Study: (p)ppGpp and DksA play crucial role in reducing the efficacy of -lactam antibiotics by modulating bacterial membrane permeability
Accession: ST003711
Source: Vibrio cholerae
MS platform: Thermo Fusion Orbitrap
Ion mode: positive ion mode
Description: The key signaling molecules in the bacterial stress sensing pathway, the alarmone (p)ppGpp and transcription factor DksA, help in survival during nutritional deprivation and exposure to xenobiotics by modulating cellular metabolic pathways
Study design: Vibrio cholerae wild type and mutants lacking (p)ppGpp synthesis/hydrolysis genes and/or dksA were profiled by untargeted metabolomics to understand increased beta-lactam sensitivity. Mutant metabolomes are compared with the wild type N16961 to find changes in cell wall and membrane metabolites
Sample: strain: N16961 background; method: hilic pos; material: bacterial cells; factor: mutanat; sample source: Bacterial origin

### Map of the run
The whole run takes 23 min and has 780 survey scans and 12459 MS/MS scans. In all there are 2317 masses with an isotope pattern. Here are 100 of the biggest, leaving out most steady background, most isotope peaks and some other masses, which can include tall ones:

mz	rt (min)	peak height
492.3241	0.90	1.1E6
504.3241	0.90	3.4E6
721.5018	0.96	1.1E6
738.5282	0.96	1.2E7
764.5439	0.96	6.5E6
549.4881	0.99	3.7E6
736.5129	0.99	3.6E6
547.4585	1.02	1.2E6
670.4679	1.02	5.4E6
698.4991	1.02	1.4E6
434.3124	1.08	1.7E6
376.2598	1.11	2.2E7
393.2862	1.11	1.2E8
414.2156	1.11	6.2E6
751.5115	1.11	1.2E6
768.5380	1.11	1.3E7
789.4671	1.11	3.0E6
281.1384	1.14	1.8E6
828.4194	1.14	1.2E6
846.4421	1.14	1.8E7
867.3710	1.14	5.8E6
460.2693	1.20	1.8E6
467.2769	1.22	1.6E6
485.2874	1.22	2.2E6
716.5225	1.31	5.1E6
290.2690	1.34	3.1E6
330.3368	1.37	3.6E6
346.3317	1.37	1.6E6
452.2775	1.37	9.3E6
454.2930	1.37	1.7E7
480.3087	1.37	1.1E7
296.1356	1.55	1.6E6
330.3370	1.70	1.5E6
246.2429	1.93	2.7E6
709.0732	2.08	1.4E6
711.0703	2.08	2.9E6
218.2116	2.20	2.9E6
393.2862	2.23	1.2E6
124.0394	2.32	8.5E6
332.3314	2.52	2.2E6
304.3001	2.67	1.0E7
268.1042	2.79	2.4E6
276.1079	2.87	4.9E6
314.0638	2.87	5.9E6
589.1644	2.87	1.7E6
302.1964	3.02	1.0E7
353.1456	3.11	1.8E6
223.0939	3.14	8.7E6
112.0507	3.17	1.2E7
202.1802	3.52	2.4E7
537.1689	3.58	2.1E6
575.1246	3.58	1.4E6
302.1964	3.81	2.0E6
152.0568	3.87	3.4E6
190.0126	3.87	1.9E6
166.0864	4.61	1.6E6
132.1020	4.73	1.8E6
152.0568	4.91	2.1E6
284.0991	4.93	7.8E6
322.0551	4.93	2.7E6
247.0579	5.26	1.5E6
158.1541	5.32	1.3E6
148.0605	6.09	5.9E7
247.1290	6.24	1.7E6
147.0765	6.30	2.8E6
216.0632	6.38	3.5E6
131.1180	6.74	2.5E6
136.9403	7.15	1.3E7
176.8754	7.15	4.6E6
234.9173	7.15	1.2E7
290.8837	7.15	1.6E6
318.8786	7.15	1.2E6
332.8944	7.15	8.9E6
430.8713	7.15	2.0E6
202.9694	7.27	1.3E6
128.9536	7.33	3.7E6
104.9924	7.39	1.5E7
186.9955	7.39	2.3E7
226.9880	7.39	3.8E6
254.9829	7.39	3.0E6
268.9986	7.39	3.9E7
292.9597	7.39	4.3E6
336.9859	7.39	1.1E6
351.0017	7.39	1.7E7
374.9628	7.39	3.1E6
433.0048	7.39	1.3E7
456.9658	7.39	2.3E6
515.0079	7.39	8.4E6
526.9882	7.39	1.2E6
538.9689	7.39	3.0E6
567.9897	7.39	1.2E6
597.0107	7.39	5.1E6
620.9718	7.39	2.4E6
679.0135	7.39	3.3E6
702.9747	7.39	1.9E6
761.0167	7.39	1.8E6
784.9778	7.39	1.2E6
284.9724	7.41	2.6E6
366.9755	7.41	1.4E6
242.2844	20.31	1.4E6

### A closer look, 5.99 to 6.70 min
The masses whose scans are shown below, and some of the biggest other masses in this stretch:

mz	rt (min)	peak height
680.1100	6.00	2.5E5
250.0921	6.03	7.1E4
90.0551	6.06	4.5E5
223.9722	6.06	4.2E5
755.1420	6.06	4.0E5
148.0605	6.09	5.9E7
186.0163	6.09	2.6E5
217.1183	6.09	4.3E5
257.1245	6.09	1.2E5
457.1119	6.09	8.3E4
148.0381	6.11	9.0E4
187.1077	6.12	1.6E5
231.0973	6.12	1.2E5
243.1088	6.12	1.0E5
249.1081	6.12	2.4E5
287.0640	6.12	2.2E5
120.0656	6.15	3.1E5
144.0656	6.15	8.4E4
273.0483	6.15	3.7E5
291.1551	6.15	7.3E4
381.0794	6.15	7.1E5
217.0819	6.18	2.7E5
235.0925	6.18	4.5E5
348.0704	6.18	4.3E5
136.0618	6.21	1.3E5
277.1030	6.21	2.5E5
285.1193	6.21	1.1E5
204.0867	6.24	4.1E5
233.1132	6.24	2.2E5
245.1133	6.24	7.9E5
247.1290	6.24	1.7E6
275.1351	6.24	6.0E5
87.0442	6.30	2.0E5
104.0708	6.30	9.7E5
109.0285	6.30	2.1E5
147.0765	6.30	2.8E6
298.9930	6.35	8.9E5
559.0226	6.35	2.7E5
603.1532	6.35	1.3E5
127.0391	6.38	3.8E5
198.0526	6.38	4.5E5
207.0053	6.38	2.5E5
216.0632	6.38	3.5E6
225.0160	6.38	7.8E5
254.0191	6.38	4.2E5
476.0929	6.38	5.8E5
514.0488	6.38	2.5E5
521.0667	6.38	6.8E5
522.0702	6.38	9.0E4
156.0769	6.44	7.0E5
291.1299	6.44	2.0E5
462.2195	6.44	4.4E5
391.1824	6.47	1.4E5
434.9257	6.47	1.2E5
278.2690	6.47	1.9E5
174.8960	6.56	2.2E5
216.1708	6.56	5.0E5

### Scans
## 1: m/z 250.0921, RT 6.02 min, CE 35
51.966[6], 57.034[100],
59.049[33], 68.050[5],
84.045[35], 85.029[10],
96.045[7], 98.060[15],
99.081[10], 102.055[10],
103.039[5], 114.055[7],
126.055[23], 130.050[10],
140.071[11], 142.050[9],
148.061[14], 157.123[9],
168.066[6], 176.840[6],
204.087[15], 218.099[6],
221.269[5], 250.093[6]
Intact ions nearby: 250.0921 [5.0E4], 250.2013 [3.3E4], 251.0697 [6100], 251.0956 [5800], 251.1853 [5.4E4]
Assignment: Ion C9H16NO7+, likely [M+H]+ of C9H15NO7; structure open.
Peak assignments:
- 57.034 C3H5O+ (C6H11NO6 lost)
- 59.049 C3H7O+ (C6H9NO6 lost)
- 68.050 C4H6N+ (C5H10O7 lost)
- 84.045 C4H6NO+ (C5H10O6 lost)
- 85.029 C4H5O2+ (C5H11NO5 lost)
- 96.045 C5H6NO+ (C4H10O6 lost)
- 98.060 C5H8NO+ (C4H8O6 lost)
- 99.081 C6H11O+ (C3H5NO6 lost)
- 102.055 C4H8NO2+ (C5H8O5 lost)
- 103.039 C4H7O3+ (C5H9NO4 lost)
- 114.055 C5H8NO2+ (C4H8O5 lost)
- 126.055 C6H8NO2+ (C3H8O5 lost)
- 130.050 C5H8NO3+ (C4H8O4 lost)
- 140.071 C7H10NO2+ (C2H6O5 lost)
- 142.050 C6H8NO3+ (C3H8O4 lost)
- 148.061 C5H10NO4+ (C4H6O3 lost)
- 168.066 C8H10NO3+
- 204.087 C8H14NO5+ (CH2O2 lost)
- 250.093 C9H16NO7+ precursor

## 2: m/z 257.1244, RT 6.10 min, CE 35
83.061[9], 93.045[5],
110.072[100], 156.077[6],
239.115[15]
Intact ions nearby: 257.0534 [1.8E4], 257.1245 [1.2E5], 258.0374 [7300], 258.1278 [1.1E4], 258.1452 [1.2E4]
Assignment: Ion C10H17N4O4+, likely [M+H]+ of C10H16N4O4; structure open. Class: Carboxylic acids and derivatives.
Peak assignments:
- 83.061 C4H7N2+ (C6H10N2O4 lost)
- 93.045 C5H5N2+ (C5H12N2O4 lost)
- 110.072 C5H8N3+ (C5H9NO4 lost)
- 156.077 C6H10N3O2+ (C4H7NO2 lost)
- 239.115 C10H15N4O3+ (H2O lost)
Chance of each structure for C10H16N4O4 [M+H]+:
- Histidylthreonine, CC(O)C(NC(=O)C(N)Cc1c[nH]cn1)C(=O)O: 0.42
- Thr-His, CC(O)C(N)C(=O)NC(Cc1cnc[nH]1)C(=O)O: 0.07
- something else: 0.51

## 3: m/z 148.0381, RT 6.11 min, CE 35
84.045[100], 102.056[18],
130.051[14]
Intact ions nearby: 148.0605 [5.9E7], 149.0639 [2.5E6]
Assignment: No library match. No confident formula. The spectrum may be mixed.

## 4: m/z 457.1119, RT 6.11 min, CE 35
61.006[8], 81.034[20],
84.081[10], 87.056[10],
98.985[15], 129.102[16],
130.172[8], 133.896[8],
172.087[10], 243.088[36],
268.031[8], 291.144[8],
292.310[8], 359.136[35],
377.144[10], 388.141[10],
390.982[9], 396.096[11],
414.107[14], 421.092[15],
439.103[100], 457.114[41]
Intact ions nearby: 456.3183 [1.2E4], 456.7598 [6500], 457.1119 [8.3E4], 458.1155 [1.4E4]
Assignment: Ion formula C17H22N4O9P+; adduct and structure open.
Peak assignments:
- 81.034 C5H5O+
- 84.081 C5H10N+
- 87.056 C3H7N2O+
- 98.985 H4O4P+
- 129.102 C6H13N2O+
- 172.087 C10H10N3+
- 243.088 C12H11N4O2+
- 359.136 C17H19N4O5+ (H3PO4 lost)
- 396.096 C16H19N3O7P+ (CH3NO2 lost)
- 414.107 C16H21N3O8P+ (HNCO lost)
- 421.092 C17H18N4O7P+ (2 H2O lost)
- 439.103 C17H20N4O8P+ (H2O lost)
- 457.114 C17H22N4O9P+ precursor

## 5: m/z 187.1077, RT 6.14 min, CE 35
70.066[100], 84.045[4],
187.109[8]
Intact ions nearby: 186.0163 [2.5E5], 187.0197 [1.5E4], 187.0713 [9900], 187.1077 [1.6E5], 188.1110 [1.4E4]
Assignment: Ion C8H15N2O3+, likely [M+H]+ of C8H14N2O3; structure open. Class: Carboxylic acids and derivatives.
Peak assignments:
- 70.066 C4H8N+ (C4H7NO3 lost)
- 187.109 C8H15N2O3+ precursor
Chance of each structure for C8H14N2O3 [M+H]+:
- Alanyl-proline, CC(N)C(=O)N1CCCC1C(=O)O: 0.48
- H-pro-ala-oh, CC(NC(=O)C1CCCN1)C(=O)O: 0.05
- something else: 0.47

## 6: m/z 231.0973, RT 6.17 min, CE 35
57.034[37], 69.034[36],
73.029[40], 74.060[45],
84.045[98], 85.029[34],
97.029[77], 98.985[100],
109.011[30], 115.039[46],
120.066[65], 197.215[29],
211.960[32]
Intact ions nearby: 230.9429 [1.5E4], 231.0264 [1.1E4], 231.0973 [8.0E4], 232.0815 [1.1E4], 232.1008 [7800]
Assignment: Ion C9H15N2O5+, likely [M+H-H2O]+ of C9H16N2O6; structure open. Class: Carboxylic acids and derivatives. Another ion of the same compound would help confirm this.
Peak assignments:
- 57.034 C3H5O+ (C6H10N2O4 lost)
- 69.034 C4H5O+ (C5H10N2O4 lost)
- 73.029 C3H5O2+ (C6H10N2O3 lost)
- 74.060 C3H8NO+ (C6H7NO4 lost)
- 84.045 C4H6NO+ (C5H9NO4 lost)
- 85.029 C4H5O2+ (C5H10N2O3 lost)
- 97.029 C5H5O2+ (C4H10N2O3 lost)
- 115.039 C5H7O3+ (C4H8N2O2 lost)
- 120.066 C4H10NO3+ (C5H5NO2 lost)

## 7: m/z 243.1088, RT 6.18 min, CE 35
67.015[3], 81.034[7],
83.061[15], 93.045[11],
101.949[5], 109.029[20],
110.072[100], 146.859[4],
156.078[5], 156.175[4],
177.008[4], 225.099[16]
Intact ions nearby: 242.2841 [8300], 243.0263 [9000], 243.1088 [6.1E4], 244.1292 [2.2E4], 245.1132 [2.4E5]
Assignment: Ion formula C9H15N4O4+; adduct and structure open.
Peak assignments:
- 81.034 C5H5O+ (C4H10N4O3 lost)
- 83.061 C4H7N2+ (C5H8N2O4 lost)
- 93.045 C5H5N2+ (C4H10N2O4 lost)
- 109.029 C6H5O2+ (C3H10N4O2 lost)
- 110.072 C5H8N3+ (C4H7NO4 lost)
- 156.078 C6H10N3O2+ (C3H5NO2 lost)
- 225.099 C9H13N4O3+ (H2O lost)

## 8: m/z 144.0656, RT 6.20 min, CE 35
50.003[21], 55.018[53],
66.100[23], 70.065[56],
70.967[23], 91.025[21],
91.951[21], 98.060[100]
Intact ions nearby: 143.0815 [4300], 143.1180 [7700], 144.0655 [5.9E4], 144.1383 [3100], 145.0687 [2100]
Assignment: Ion formula C6H10NO3+; adduct and structure open. May be an in-source fragment.
Peak assignments:
- 50.003 C3N+
- 55.018 C3H3O+ (C3H7NO2 lost)
- 70.065 C4H8N+ (C2H2O3 lost)
- 98.060 C5H8NO+ (CH2O2 lost)

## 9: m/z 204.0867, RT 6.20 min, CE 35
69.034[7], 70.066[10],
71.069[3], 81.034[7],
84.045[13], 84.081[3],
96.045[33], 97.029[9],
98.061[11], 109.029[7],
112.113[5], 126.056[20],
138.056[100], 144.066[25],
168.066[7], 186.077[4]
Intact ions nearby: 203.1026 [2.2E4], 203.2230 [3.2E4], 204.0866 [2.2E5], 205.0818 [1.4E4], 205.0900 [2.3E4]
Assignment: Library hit: N-acetylglucosamine; C8H15NO6; [M+H-H2O]+; CC(O)=NC1C(O)OC(CO)C(O)C1O. Alternative with the same formula: N-Acetyl-D-Mannosamine (CC(=O)NC(C=O)C(O)C(O)C(O)CO).
Peak assignments:
- 69.034 C4H5O+ (C4H9NO4 lost)
- 70.066 C4H8N+ (C4H6O5 lost)
- 81.034 C5H5O+ (C3H9NO4 lost)
- 84.045 C4H6NO+ (C4H8O4 lost)
- 96.045 C5H6NO+ (C3H8O4 lost)
- 97.029 C5H5O2+ (C3H9NO3 lost)
- 98.061 C5H8NO+ (C3H6O4 lost)
- 109.029 C6H5O2+
- 126.056 C6H8NO2+ (C2H6O3 lost)
- 138.056 C7H8NO2+
- 144.066 C6H10NO3+ (C2H4O2 lost)
- 168.066 C8H10NO3+ (2 H2O lost)
- 186.077 C8H12NO4+ (H2O lost)

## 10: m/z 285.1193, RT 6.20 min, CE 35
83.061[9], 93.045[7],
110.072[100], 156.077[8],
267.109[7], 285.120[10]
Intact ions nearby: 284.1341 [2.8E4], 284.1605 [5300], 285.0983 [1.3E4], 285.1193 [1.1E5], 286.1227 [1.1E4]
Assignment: Ion C11H17N4O5+, likely [M+H]+ of C11H16N4O5; structure open.
Peak assignments:
- 83.061 C4H7N2+
- 93.045 C5H5N2+ (C6H12N2O5 lost)
- 110.072 C5H8N3+ (C6H9NO5 lost)
- 156.077 C6H10N3O2+ (C5H7NO3 lost)
- 267.109 C11H15N4O4+ (H2O lost)
- 285.120 C11H17N4O5+ precursor
Chance of each structure for C11H16N4O5 [M+H]+:
- Glutamylhistidine, NC(CCC(=O)O)C(=O)NC(Cc1c[nH]cn1)C(=O)O: 0.23
- something else: 0.77

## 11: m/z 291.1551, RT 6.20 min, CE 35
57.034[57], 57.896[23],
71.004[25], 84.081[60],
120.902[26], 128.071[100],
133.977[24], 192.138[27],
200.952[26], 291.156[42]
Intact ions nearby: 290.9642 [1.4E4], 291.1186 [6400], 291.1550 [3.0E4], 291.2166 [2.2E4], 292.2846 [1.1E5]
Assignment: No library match. Candidate ion formulas, none certain: C12H23N2O6+ 0.21. The spectrum may be mixed.

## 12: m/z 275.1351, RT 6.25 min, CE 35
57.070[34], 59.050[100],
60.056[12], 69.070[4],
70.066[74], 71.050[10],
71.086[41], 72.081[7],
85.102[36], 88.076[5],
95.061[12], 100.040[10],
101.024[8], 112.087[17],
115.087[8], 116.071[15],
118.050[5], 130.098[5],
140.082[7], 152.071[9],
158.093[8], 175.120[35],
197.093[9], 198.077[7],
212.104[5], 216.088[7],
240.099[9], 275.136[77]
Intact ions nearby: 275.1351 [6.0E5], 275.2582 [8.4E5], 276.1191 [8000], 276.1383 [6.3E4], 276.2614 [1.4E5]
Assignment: Ion C10H19N4O5+, likely [M+H]+ of C10H18N4O5; structure open.
Peak assignments:
- 57.070 C4H9+
- 59.050 C3H7O+
- 69.070 C5H9+
- 70.066 C4H8N+
- 71.050 C4H7O+
- 71.086 C5H11+
- 72.081 C4H10N+
- 85.102 C6H13+ (C4H6N4O5 lost)
- 88.076 C4H10NO+ (C6H9N3O4 lost)
- 95.061 C5H7N2+ (C5H12N2O5 lost)
- 100.040 C4H6NO2+ (C6H13N3O3 lost)
- 101.024 C4H5O3+ (C6H14N4O2 lost)
- 112.087 C5H10N3+ (C5H9NO5 lost)
- 115.087 C5H11N2O+ (C5H8N2O4 lost)
- 116.071 C5H10NO2+ (C5H9N3O3 lost)
- 118.050 C4H8NO3+ (C6H11N3O2 lost)
- 130.098 C5H12N3O+ (C5H7NO4 lost)
- 140.082 C6H10N3O+ (C4H9NO4 lost)
- 152.071 C8H10NO2+ (C2H9N3O3 lost)
- 158.093 C6H12N3O2+ (C4H7NO3 lost)
- 175.120 C6H15N4O2+ (C4H4O3 lost)
- 197.093 C9H13N2O3+ (CH6N2O2 lost)
- 198.077 C9H12NO4+ (CH7N3O lost)
- 212.104 C9H14N3O3+ (CH5NO2 lost)
- 216.088 C9H14NO5+ (CH5N3 lost)
- 240.099 C10H14N3O4+ (H2O + NH3 lost)
- 275.136 C10H19N4O5+ precursor

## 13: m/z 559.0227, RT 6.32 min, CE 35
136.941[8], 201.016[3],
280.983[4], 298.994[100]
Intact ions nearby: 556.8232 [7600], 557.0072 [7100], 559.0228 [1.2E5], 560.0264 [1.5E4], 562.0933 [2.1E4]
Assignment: Ion formula C12H26KO18P2+; adduct and structure open. Another ion of the same compound would help confirm this.

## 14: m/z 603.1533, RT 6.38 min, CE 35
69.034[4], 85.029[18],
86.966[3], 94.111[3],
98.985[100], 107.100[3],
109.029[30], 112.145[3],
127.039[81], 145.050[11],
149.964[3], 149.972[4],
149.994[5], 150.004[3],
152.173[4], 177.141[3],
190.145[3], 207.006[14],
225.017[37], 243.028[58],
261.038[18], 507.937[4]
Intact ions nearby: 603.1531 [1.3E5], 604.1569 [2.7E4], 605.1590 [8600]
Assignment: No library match. No confident formula.

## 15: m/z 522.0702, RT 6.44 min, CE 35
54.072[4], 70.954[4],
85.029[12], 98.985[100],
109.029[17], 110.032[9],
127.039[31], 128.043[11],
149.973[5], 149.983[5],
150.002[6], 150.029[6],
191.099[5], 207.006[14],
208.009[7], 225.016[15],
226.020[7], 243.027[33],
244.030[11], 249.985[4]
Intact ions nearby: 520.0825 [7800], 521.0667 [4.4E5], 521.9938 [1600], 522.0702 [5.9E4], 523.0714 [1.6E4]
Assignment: Ion formula C12H27O18P2+; adduct and structure open. What was isolated is the M+1 isotope of that ion.

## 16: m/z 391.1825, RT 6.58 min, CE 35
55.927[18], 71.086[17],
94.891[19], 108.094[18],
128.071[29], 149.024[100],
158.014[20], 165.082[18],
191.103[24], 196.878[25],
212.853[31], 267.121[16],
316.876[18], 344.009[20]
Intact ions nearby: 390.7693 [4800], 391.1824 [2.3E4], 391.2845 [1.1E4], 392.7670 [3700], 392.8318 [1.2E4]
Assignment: Ion C15H27N4O8+, likely [M+H]+ of C15H26N4O8; structure open. This scan alone may not settle the call.
Peak assignments:
- 71.086 C5H11+
- 128.071 C6H10NO2+
- 149.024 C8H5O3+
- 191.103 C7H15N2O4+
Chance of each structure for C15H26N4O8 [M+H]+:
- alanyl-gamma-glutamyl-meso-diaminopimelic acid, CC(N)C(=O)NC(CCC(=O)NC(CCCC(N)C(=O)O)C(=O)O)C(=O)O: 0.33
- CC(N)C(=O)NC(CCC(=O)O)C(=O)NC(CCCC(N)C(=O)O)C(=O)O: 0.03
- something else: 0.64

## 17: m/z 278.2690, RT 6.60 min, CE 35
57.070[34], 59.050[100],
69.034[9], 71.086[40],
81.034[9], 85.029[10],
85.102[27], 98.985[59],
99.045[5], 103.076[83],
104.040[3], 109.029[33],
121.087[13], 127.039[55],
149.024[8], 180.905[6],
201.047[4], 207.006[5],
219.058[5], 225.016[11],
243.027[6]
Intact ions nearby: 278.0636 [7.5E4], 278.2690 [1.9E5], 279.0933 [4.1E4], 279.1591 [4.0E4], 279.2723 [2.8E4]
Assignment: Tentatively 1-[2-(2-methoxyethoxy)ethoxy]decane, CCCCCCCCCCOCCOCCOC or a related isomer (C15H32O3, [M+NH4]+).
Peak assignments:
- 57.070 C4H9+
- 59.050 C3H7O+
- 69.034 C4H5O+
- 71.086 C5H11+
- 85.102 C6H13+
- 103.076 C5H11O2+
- 121.087 C5H13O3+ (C10H23N lost)

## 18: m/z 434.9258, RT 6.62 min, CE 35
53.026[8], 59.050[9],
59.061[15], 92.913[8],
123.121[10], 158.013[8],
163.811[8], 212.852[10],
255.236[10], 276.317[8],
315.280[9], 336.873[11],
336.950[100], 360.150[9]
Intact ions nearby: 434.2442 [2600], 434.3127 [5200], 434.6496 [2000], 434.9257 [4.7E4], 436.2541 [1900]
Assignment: Likely inorganic or metal-containing ion. This scan alone may not settle the call.

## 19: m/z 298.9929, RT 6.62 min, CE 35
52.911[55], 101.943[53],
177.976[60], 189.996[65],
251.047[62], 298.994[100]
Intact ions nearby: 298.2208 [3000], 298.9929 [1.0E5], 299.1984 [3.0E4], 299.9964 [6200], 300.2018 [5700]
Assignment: Ion formula C6H13KO9P+; adduct and structure open. Another ion of the same compound would help confirm this. Some main peaks are unassigned, so the spectrum may be mixed.

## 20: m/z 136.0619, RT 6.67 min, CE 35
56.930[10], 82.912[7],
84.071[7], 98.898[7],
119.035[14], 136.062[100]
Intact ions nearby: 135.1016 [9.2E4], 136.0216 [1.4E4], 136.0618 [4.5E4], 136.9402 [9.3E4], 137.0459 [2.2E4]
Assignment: Ion formula C5H6N5+; adduct and structure open.

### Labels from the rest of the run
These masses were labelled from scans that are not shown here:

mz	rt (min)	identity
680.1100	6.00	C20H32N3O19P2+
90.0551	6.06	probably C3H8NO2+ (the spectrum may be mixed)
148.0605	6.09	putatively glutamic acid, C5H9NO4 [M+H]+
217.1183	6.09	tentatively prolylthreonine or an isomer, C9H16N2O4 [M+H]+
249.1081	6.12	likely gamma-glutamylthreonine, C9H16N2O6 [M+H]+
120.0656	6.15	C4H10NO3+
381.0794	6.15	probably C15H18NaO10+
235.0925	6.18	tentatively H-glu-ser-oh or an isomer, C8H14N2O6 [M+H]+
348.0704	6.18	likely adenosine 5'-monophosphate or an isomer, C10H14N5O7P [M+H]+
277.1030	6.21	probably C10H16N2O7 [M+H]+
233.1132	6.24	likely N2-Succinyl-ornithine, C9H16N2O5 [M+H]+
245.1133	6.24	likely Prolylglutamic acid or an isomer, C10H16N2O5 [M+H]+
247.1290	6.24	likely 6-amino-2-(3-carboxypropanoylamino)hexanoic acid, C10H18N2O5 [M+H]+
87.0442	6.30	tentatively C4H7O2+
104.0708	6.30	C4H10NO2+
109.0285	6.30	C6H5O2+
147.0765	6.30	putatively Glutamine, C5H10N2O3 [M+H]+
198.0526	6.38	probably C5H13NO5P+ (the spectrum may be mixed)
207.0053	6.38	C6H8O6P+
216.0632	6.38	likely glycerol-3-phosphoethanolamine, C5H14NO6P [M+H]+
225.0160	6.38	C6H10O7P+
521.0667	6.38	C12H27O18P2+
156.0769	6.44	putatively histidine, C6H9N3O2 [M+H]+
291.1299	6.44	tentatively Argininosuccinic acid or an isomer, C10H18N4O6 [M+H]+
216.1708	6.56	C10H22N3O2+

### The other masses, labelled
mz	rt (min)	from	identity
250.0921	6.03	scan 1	probably C9H15NO7 [M+H]+
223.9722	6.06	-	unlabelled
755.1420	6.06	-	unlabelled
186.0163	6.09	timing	probably [M+K]+ of the molecule that gives 148.0605 (putatively glutamic acid)
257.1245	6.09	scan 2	probably C10H16N4O4 [M+H]+
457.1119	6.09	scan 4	C17H22N4O9P+
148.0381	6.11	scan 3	unlabelled
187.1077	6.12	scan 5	probably C8H14N2O3 [M+H]+
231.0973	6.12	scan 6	probably C9H16N2O6 [M+H-H2O]+
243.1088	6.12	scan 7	C9H15N4O4+
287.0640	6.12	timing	probably [M+K]+ of the molecule that gives 249.1081 (likely gamma-glutamylthreonine)
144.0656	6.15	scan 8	C6H10NO3+
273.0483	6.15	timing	probably [M+K]+ of the molecule that gives 235.0925 (tentatively H-glu-ser-oh or an isomer)
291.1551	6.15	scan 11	unlabelled
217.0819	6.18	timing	probably [M+H-H2O]+ of the molecule that gives 235.0925 (tentatively H-glu-ser-oh or an isomer)
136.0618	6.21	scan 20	probably C5H6N5+
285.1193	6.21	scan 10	probably C11H16N4O5 [M+H]+
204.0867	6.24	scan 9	putatively N-acetylglucosamine or an isomer, C8H15NO6 [M+H-H2O]+
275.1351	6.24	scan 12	probably C10H18N4O5 [M+H]+
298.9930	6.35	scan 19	probably C6H13KO9P+ (the spectrum may be mixed)
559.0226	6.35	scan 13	probably C12H26KO18P2+
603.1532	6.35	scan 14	unlabelled
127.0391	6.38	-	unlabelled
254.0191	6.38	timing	probably [M+K]+ of the molecule that gives 216.0632 (likely glycerol-3-phosphoethanolamine)
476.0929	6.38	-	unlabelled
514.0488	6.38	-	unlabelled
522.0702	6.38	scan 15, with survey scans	probably an isotope peak of 521.0667
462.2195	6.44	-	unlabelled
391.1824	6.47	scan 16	probably C15H26N4O8 [M+H]+
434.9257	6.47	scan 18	probably an inorganic or metal-containing ion
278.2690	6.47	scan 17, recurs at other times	tentatively 1-[2-(2-methoxyethoxy)ethoxy]decane or an isomer, C15H32O3 [M+NH4]+, usually a lab contaminant (perhaps background, or a peak's tail)
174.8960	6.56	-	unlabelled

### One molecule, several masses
- At 6.09 min, 2 masses probably come from one molecule, putatively glutamic acid (C5H9NO4): 148.0605 [M+H]+ and 186.0163 [M+K]+.
- At 6.12 min, 2 masses probably come from one molecule, likely gamma-glutamylthreonine (C9H16N2O6): 249.1081 [M+H]+ and 287.0640 [M+K]+.
- At 6.18 min, 3 masses probably come from one molecule, tentatively H-glu-ser-oh or an isomer (C8H14N2O6): 235.0925 [M+H]+, 273.0483 [M+K]+ and 217.0819 [M+H-H2O]+.
- At 6.38 min, 2 masses probably come from one molecule, likely glycerol-3-phosphoethanolamine (C5H14NO6P): 216.0632 [M+H]+ and 254.0191 [M+K]+.